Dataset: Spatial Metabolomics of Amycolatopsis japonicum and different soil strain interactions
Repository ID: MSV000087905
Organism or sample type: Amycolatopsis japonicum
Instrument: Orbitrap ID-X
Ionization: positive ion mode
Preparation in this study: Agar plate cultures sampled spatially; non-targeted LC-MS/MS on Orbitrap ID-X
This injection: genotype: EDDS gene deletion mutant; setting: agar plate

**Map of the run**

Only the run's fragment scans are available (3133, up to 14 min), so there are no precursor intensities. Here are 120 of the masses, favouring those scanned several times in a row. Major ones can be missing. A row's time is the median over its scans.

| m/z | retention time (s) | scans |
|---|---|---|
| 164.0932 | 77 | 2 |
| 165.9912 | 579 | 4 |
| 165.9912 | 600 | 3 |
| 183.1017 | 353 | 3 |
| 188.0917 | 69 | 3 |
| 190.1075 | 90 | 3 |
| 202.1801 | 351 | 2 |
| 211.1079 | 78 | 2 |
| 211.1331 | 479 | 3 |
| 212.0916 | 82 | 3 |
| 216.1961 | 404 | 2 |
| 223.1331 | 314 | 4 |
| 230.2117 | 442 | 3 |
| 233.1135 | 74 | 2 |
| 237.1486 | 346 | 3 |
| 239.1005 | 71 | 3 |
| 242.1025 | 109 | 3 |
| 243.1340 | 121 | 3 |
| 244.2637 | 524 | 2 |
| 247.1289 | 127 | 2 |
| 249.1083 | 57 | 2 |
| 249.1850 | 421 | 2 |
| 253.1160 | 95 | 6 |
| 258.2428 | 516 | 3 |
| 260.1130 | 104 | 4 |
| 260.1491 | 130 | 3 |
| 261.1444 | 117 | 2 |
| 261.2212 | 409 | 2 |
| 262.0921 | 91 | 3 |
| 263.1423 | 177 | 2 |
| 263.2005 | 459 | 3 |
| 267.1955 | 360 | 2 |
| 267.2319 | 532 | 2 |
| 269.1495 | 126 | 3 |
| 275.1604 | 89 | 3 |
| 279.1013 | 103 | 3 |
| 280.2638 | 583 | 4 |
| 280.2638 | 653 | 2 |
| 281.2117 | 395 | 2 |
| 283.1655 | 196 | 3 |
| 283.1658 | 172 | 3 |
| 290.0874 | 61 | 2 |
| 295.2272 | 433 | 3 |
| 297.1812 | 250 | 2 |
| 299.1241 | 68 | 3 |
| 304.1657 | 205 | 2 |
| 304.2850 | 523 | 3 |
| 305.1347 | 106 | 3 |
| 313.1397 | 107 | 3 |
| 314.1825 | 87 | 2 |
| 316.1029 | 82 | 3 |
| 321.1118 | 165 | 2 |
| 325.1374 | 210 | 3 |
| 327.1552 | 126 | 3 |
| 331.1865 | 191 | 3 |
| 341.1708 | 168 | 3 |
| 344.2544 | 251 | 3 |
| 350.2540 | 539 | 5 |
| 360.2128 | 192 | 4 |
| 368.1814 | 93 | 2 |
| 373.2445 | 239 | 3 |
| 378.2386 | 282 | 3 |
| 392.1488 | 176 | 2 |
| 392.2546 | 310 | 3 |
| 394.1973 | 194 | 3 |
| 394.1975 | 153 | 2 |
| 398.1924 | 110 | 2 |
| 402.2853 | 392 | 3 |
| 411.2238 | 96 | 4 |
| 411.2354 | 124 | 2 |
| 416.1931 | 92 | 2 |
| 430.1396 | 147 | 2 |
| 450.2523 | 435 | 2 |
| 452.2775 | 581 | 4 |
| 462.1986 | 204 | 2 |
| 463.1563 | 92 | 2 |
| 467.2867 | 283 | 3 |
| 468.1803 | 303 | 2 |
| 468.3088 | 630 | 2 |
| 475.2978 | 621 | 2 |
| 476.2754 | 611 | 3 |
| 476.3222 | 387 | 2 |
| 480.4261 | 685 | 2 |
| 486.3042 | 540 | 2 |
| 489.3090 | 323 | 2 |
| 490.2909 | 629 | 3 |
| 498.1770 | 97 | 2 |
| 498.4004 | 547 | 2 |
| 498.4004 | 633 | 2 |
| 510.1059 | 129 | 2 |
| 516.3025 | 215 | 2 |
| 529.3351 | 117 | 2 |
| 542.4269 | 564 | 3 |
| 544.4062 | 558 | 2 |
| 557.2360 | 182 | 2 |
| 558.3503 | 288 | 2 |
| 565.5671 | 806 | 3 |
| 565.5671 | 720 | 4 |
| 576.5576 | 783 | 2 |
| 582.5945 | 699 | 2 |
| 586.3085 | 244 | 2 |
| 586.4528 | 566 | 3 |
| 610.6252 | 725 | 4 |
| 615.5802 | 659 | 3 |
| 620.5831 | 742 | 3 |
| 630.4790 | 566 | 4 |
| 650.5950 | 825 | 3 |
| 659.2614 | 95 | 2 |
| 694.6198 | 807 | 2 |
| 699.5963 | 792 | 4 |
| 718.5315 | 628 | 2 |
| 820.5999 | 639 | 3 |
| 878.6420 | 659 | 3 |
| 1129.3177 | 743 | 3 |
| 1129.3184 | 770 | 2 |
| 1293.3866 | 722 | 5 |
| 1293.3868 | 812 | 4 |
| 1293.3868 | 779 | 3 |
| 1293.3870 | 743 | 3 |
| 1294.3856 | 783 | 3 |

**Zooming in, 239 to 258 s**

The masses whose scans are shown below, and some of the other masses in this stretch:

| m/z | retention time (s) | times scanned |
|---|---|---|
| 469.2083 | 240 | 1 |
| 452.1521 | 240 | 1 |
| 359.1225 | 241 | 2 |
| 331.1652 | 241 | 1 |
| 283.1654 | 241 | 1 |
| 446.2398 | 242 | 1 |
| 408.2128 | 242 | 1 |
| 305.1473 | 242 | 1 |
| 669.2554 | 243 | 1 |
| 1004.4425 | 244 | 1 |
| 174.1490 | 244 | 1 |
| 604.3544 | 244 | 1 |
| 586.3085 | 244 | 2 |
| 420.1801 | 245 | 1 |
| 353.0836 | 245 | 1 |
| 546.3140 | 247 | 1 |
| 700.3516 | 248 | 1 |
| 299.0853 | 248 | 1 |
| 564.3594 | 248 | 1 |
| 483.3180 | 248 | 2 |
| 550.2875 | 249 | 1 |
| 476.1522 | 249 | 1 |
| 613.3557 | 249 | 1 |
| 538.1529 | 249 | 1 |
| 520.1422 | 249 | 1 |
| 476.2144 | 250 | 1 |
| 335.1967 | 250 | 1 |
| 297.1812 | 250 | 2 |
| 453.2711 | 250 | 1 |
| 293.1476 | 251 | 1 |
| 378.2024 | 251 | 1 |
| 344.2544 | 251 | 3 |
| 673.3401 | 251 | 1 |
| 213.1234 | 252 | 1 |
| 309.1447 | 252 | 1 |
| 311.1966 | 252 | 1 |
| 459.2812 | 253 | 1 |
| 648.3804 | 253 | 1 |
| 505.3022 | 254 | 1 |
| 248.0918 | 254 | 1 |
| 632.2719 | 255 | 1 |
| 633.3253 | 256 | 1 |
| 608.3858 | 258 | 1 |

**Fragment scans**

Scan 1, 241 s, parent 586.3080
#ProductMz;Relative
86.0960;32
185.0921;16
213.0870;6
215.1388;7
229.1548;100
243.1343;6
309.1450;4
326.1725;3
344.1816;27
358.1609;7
Ion C26H44N5O10+, likely [M+H]+ of C26H43N5O10; structure open.
Peak formulas, by exact mass: 86.0960 C5H12N+ | 185.0921 C8H13N2O3+ | 213.0870 C9H13N2O4+ | 215.1388 C10H19N2O3+ | 229.1548 C11H21N2O3+ | 243.1343 C11H19N2O4+ | 309.1450 C15H21N2O5+ | 344.1816 C15H26N3O6+ | 358.1609 C15H24N3O7+

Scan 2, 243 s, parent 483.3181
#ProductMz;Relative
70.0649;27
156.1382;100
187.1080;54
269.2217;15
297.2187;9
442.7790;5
Ion C24H43N4O6+, likely [M+H]+ of C24H42N4O6; structure open. A better scan would help confirm this.
Peak formulas, by exact mass: 70.0649 C4H8N+ | 156.1382 C9H18NO+ | 187.1080 C8H15N2O3+ | 269.2217 C15H29N2O2+

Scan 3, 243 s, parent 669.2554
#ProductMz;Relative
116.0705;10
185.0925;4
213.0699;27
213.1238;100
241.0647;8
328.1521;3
The ion is C28H41N6O11S+.
Peak formulas, by exact mass: 116.0705 C5H10NO2+ | 213.1238 C10H17N2O3+

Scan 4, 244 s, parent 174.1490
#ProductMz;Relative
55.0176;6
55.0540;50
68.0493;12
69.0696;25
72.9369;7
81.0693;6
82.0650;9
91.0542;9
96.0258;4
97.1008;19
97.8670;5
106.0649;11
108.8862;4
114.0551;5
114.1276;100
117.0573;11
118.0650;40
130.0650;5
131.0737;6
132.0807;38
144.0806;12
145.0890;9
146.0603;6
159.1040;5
Ion C9H20NO2+, likely [M+H]+ of C9H19NO2; structure open. Likely class: Carboxylic acids and derivatives.
Possible structures for C9H19NO2 [M+H]+ (probability): Imagabalin, CCCC(C)CC(N)CC(=O)O (0.39) | 3R-Aminononanoic acid, CCCCCCC(N)CC(=O)O (0.06) | other (0.55)
Peak formulas, by exact mass: 55.0176 C3H3O+ | 55.0540 C4H7+ | 68.0493 C4H6N+ | 69.0696 C5H9+ | 81.0693 C6H9+ | 82.0650 C5H8N+ | 91.0542 C7H7+ | 97.1008 C7H13+ loss of C2H7NO2 | 114.1276 C7H16N+ loss of C2H4O2

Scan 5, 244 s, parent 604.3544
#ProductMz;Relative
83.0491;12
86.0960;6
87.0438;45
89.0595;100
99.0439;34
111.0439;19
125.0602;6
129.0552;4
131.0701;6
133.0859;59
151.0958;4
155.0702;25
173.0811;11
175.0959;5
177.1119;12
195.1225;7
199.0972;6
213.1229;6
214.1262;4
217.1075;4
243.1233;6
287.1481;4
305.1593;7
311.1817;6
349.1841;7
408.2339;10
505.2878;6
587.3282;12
Ion C26H54NO14+, likely [M+NH4]+ of C26H50O14; structure open.
Peak formulas, by exact mass: 83.0491 C5H7O+ | 87.0438 C4H7O2+ | 89.0595 C4H9O2+ | 99.0439 C5H7O2+ | 111.0439 C6H7O2+ | 125.0602 C7H9O2+ | 129.0552 C6H9O3+ | 131.0701 C6H11O3+ | 133.0859 C6H13O3+ | 155.0702 C8H11O3+ | 173.0811 C8H13O4+ | 175.0959 C8H15O4+ | 177.1119 C8H17O4+ | 195.1225 C8H19O5+ | 199.0972 C10H15O4+ | 217.1075 C10H17O5+ | 243.1233 C12H19O5+ | 287.1481 C14H23O6+ | 305.1593 C14H25O7+ | 587.3282 C26H51O14+ loss of NH3

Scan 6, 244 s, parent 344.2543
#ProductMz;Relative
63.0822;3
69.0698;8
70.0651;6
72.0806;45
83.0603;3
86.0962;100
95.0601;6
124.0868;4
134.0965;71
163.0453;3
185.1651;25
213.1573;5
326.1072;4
Ion C17H34N3O4+, likely [M+H]+ of C17H33N3O4; structure open. Likely class: Polypeptides.
Peak formulas, by exact mass: 69.0698 C5H9+ | 70.0651 C4H8N+ | 72.0806 C4H10N+ | 86.0962 C5H12N+ | 95.0601 C5H7N2+ | 134.0965 C9H12N+ | 185.1651 C10H21N2O+

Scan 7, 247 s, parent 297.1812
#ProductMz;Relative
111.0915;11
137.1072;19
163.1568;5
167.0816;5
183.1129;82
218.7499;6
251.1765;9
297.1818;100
The ion is C15H25N2O4+.
Peak formulas, by exact mass: 111.0915 C6H11N2+ | 137.1072 C8H13N2+ | 167.0816 C8H11N2O2+ | 183.1129 C9H15N2O2+ | 297.1818 C15H25N2O4+ precursor

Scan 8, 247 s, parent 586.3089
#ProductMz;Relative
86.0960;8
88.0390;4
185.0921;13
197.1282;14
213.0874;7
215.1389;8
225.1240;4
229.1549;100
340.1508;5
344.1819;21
Ion C26H44N5O10+, likely [M+H]+ of C26H43N5O10; structure open.
Peak formulas, by exact mass: 86.0960 C5H12N+ | 88.0390 C3H6NO2+ | 185.0921 C8H13N2O3+ | 197.1282 C10H17N2O2+ | 213.0874 C9H13N2O4+ | 215.1389 C10H19N2O3+ | 225.1240 C11H17N2O3+ | 229.1549 C11H21N2O3+ | 340.1508 C15H22N3O6+ | 344.1819 C15H26N3O6+

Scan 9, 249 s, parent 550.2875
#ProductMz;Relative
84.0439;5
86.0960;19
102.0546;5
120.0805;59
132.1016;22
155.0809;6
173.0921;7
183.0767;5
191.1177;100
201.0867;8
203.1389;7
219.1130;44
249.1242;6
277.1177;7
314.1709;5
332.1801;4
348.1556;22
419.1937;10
Ion C26H40N5O8+, likely [M+H]+ of C26H39N5O8; structure open. Likely class: Polypeptides.
Peak formulas, by exact mass: 84.0439 C4H6NO+ | 86.0960 C5H12N+ | 102.0546 C4H8NO2+ | 120.0805 C8H10N+ | 132.1016 C6H14NO2+ | 155.0809 C7H11N2O2+ | 173.0921 C7H13N2O3+ | 183.0767 C8H11N2O3+ | 191.1177 C11H15N2O+ | 201.0867 C8H13N2O4+ | 203.1389 C9H19N2O3+ | 219.1130 C12H15N2O2+ | 277.1177 C14H17N2O4+ | 314.1709 C14H24N3O5+ | 332.1801 C14H26N3O6+ | 348.1556 C17H22N3O5+

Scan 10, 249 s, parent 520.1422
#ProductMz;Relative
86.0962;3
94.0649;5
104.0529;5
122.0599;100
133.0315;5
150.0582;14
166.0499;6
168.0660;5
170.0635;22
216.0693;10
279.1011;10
Ion formula probably C20H30N3O9S2+.
Peak formulas, by exact mass: 94.0649 C6H8N+ | 104.0529 C4H10NS+ | 122.0599 C7H8NO+ | 133.0315 C5H9O2S+ | 150.0582 C5H12NO2S+ | 166.0499 C8H8NO3+ | 168.0660 C8H10NO3+ | 170.0635 C8H12NOS+ | 216.0693 C9H14NO3S+

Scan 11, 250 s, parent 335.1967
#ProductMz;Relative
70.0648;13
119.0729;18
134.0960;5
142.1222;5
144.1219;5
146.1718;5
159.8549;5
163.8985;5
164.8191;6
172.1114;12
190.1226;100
Ion C18H27N2O4+, likely [M+H]+ of C18H26N2O4; structure open.
Possible structures for C18H26N2O4 [M+H]+ (probability): CC(=O)C(C)NC(Cc1ccccc1)C(=O)NC(C(=O)O)C(C)C (in silico) (0.14) | other (0.86)
Peak formulas, by exact mass: 70.0648 C4H8N+ | 119.0729 C8H9N+• | 134.0960 C9H12N+ | 142.1222 C8H16NO+ | 172.1114 C12H14N+ | 190.1226 C12H16NO+

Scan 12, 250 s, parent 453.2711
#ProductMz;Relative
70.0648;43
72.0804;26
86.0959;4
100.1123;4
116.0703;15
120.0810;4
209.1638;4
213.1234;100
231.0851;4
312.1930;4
Ion C22H37N4O6+, likely [M+H]+ of C22H36N4O6; structure open.
Peak formulas, by exact mass: 70.0648 C4H8N+ | 72.0804 C4H10N+ | 86.0959 C5H12N+ | 100.1123 C6H14N+ | 116.0703 C5H10NO2+ | 120.0810 C8H10N+ | 213.1234 C10H17N2O3+

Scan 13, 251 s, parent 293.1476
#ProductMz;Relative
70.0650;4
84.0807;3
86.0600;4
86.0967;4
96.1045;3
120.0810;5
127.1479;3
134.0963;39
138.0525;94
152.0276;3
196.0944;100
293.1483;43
Ion C13H22N2NaO4+, likely [M+Na]+ of C13H22N2O4; structure open.
Possible structures for C13H22N2O4 [M+Na]+ (probability): CCC(C)C(NC(C)=O)C(=O)N1CCCC1C(=O)O (in silico) (0.06) | CC(=O)NC(CC(C)C)C(=O)N1CCCC1C(=O)O (0.04) | other (0.90)
Peak formulas, by exact mass: 86.0967 C5H12N+ | 120.0810 C8H10N+ | 134.0963 C9H12N+ | 138.0525 C5H9NNaO2+ | 196.0944 C8H15NNaO3+ loss of C5H7NO | 293.1483 C13H22N2NaO4+ precursor

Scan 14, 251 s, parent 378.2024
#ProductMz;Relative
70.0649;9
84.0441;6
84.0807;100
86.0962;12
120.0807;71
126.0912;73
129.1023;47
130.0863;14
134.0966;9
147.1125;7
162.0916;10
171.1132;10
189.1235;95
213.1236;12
Ion C19H28N3O5+, likely [M+H]+ of C19H27N3O5; structure open.
Possible structures for C19H27N3O5 [M+H]+ (probability): CC(=O)NCCCCC(NC(=O)C(Cc1ccccc1)NC(C)=O)C(=O)O (in silico) (0.18) | other (0.82)
Peak formulas, by exact mass: 70.0649 C4H8N+ | 84.0441 C4H6NO+ | 84.0807 C5H10N+ | 86.0962 C5H12N+ | 120.0807 C8H10N+ | 126.0912 C7H12NO+ | 129.1023 C6H13N2O+ | 130.0863 C6H12NO2+ | 134.0966 C9H12N+ | 147.1125 C6H15N2O2+ | 162.0916 C10H12NO+ | 171.1132 C8H15N2O2+ | 189.1235 C8H17N2O3+ | 213.1236 C10H17N2O3+

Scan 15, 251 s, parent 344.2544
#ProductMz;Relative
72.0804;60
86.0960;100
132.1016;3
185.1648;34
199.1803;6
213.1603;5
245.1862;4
Ion C17H34N3O4+, likely [M+H]+ of C17H33N3O4; structure open.
Possible structures for C17H33N3O4 [M+H]+ (probability): Val-Ile-Ile, CCC(C)C(NC(=O)C(NC(=O)C(N)C(C)C)C(C)CC)C(=O)O (0.06) | Val-Ile-Leu, CCC(C)C(NC(=O)C(N)C(C)C)C(=O)NC(CC(C)C)C(=O)O (0.04) | Val-Leu-Ile, CCC(C)C(NC(=O)C(CC(C)C)NC(=O)C(N)C(C)C)C(=O)O (0.03) | other (0.87)
Peak formulas, by exact mass: 72.0804 C4H10N+ | 86.0960 C5H12N+ | 185.1648 C10H21N2O+ | 199.1803 C11H23N2O+ | 213.1603 C11H21N2O2+

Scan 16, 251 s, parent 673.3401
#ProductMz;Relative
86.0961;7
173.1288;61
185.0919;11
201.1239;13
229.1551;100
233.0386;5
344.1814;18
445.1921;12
Small ions: 86.0961 C5H12N+. Formula candidates: C28H53N2O16+ 0.08.

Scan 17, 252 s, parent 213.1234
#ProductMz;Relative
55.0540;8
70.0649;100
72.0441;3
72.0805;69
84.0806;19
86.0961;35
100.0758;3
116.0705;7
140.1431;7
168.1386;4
The ion is C10H17N2O3+. Likely class: Carboxylic acids and derivatives.
Peak formulas, by exact mass: 55.0540 C4H7+ | 70.0649 C4H8N+ | 72.0805 C4H10N+ | 84.0806 C5H10N+ | 86.0961 C5H12N+ | 116.0705 C5H10NO2+ loss of C5H7NO

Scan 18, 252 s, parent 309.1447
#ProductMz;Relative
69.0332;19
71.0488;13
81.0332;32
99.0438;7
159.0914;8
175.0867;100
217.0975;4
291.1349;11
Ion C15H21N2O5+, likely [M+H]+ of C15H20N2O5; structure open. Likely class: Diazanaphthalenes.
Possible structures for C15H20N2O5 [M+H]+ (probability): Cc1cc2ncc(=O)n(CC(O)C(O)C(O)CO)c2cc1C (0.44) | other (0.56)
Peak formulas, by exact mass: 69.0332 C4H5O+ | 71.0488 C4H7O+ | 81.0332 C5H5O+ | 99.0438 C5H7O2+ | 159.0914 C10H11N2+ | 175.0867 C10H11N2O+ | 291.1349 C15H19N2O4+ loss of H2O

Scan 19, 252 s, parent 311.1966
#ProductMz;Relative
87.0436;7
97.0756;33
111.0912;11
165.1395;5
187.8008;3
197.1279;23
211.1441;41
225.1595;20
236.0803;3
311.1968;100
Ion formula probably C16H27N2O4+.
Peak formulas, by exact mass: 87.0436 C4H7O2+ | 97.0756 C5H9N2+ | 111.0912 C6H11N2+ | 197.1279 C10H17N2O2+ | 211.1441 C11H19N2O2+ | 225.1595 C12H21N2O2+ loss of C4H6O2 | 311.1968 C16H27N2O4+ precursor

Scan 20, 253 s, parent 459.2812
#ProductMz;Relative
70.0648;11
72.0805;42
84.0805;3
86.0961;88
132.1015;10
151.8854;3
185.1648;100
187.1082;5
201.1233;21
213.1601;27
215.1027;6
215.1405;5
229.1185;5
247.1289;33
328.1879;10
Ion C21H39N4O7+, likely [M+H]+ of C21H38N4O7; structure open.
Peak formulas, by exact mass: 70.0648 C4H8N+ | 72.0805 C4H10N+ | 86.0961 C5H12N+ | 132.1015 C6H14NO2+ | 185.1648 C10H21N2O+ | 187.1082 C8H15N2O3+ | 201.1233 C9H17N2O3+ | 213.1601 C11H21N2O2+ | 215.1027 C9H15N2O4+ | 229.1185 C10H17N2O4+ | 247.1289 C10H19N2O5+

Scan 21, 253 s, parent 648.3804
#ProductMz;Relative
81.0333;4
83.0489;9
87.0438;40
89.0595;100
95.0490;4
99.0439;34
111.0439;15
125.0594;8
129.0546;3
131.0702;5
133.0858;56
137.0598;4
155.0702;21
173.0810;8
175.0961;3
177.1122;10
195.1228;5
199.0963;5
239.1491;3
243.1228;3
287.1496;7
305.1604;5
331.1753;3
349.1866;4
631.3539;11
Ion C28H58NO15+, likely [M+NH4]+ of C28H54O15; structure open.
Possible structures for C28H54O15 [M+NH4]+ (probability): OCCOCCOCCOCCOCCOCCOC1COC2C(OCCOCCOCCOCCOCCO)COC12 (in silico) (0.14) | other (0.86)
Peak formulas, by exact mass: 81.0333 C5H5O+ | 83.0489 C5H7O+ | 87.0438 C4H7O2+ | 89.0595 C4H9O2+ | 99.0439 C5H7O2+ | 111.0439 C6H7O2+ | 125.0594 C7H9O2+ | 131.0702 C6H11O3+ | 133.0858 C6H13O3+ | 137.0598 C8H9O2+ | 155.0702 C8H11O3+ | 173.0810 C8H13O4+ | 177.1122 C8H17O4+ | 195.1228 C8H19O5+ | 199.0963 C10H15O4+ | 287.1496 C14H23O6+ | 305.1604 C14H25O7+ | 631.3539 C28H55O15+ loss of NH3

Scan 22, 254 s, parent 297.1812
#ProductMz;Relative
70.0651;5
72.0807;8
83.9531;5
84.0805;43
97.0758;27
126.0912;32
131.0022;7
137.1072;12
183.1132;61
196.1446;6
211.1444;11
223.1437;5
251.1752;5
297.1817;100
Ion formula probably C15H25N2O4+.
Peak formulas, by exact mass: 70.0651 C4H8N+ | 72.0807 C4H10N+ | 84.0805 C5H10N+ | 97.0758 C5H9N2+ | 126.0912 C7H12NO+ | 137.1072 C8H13N2+ | 183.1132 C9H15N2O2+ | 211.1444 C11H19N2O2+ loss of C4H6O2 | 223.1437 C12H19N2O2+ loss of C3H6O2 | 251.1752 C14H23N2O2+ loss of CH2O2 | 297.1817 C15H25N2O4+ precursor

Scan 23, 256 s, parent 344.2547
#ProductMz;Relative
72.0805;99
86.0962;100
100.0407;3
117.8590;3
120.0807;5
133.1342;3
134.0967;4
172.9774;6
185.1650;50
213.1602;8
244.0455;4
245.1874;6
Ion C17H34N3O4+, likely [M+H]+ of C17H33N3O4; structure open.
Possible structures for C17H33N3O4 [M+H]+ (probability): Val-Ile-Ile, CCC(C)C(NC(=O)C(NC(=O)C(N)C(C)C)C(C)CC)C(=O)O (0.06) | Val-Ile-Leu, CCC(C)C(NC(=O)C(N)C(C)C)C(=O)NC(CC(C)C)C(=O)O (0.04) | Val-Leu-Ile, CCC(C)C(NC(=O)C(CC(C)C)NC(=O)C(N)C(C)C)C(=O)O (0.03) | other (0.87)
Peak formulas, by exact mass: 72.0805 C4H10N+ | 86.0962 C5H12N+ | 120.0807 C8H10N+ | 185.1650 C10H21N2O+ | 213.1602 C11H21N2O2+

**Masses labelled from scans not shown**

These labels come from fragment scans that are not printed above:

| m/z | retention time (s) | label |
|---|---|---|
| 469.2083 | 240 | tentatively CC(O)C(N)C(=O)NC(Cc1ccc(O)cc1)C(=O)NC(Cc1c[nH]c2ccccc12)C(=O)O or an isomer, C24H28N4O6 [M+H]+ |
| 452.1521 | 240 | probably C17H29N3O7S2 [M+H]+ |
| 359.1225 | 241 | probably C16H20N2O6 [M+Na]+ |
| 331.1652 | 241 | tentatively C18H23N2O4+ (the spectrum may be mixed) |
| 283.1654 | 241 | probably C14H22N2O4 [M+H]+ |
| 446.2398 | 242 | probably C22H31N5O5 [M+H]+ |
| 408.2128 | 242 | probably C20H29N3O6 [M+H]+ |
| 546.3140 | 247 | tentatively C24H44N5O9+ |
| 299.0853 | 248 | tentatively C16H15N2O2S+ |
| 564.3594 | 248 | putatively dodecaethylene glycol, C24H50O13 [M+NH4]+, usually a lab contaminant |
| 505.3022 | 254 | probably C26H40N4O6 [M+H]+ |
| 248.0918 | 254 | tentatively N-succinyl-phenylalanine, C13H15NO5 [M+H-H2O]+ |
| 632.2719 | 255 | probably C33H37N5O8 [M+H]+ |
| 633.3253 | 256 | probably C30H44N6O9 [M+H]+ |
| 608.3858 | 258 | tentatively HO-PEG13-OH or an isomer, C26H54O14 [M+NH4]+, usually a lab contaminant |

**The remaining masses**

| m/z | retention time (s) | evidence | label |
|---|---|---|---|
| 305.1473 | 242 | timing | probably [M+Na]+ of the molecule that gives 283.1654 (C14H22N2O4) |
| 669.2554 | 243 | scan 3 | C28H41N6O11S+ |
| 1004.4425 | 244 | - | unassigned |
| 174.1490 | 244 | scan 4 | probably C9H19NO2 [M+H]+ |
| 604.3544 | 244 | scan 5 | probably C26H50O14 [M+NH4]+, in a PEG-type series, so probably a contaminant |
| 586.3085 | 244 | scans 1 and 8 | probably C26H43N5O10 [M+H]+ |
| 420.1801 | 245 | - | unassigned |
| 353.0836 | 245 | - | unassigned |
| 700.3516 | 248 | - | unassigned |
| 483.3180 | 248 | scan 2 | probably C24H42N4O6 [M+H]+ |
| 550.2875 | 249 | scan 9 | probably C26H39N5O8 [M+H]+ |
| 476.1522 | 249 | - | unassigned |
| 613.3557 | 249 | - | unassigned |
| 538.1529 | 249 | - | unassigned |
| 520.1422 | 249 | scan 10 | tentatively C20H30N3O9S2+ |
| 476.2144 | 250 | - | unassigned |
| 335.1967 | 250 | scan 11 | probably C18H26N2O4 [M+H]+ |
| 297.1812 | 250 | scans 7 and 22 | C15H25N2O4+ |
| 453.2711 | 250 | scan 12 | probably C22H36N4O6 [M+H]+ |
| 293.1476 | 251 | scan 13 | probably C13H22N2O4 [M+Na]+ |
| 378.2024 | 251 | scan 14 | probably C19H27N3O5 [M+H]+ |
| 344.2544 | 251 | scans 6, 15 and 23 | probably C17H33N3O4 [M+H]+ |
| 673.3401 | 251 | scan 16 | unassigned |
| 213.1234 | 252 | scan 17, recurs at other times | C10H17N2O3+ (perhaps background, or a peak's tail) |
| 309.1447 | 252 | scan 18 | probably C15H20N2O5 [M+H]+ |
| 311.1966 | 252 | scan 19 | tentatively C16H27N2O4+ |
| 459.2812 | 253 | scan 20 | probably C21H38N4O7 [M+H]+ |
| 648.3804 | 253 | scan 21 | probably C28H54O15 [M+NH4]+, in a PEG-type series, so probably a contaminant |

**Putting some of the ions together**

- At 241 s, 2 masses probably come from one molecule, C14H22N2O4: 283.1654 [M+H]+ and 305.1473 [M+Na]+.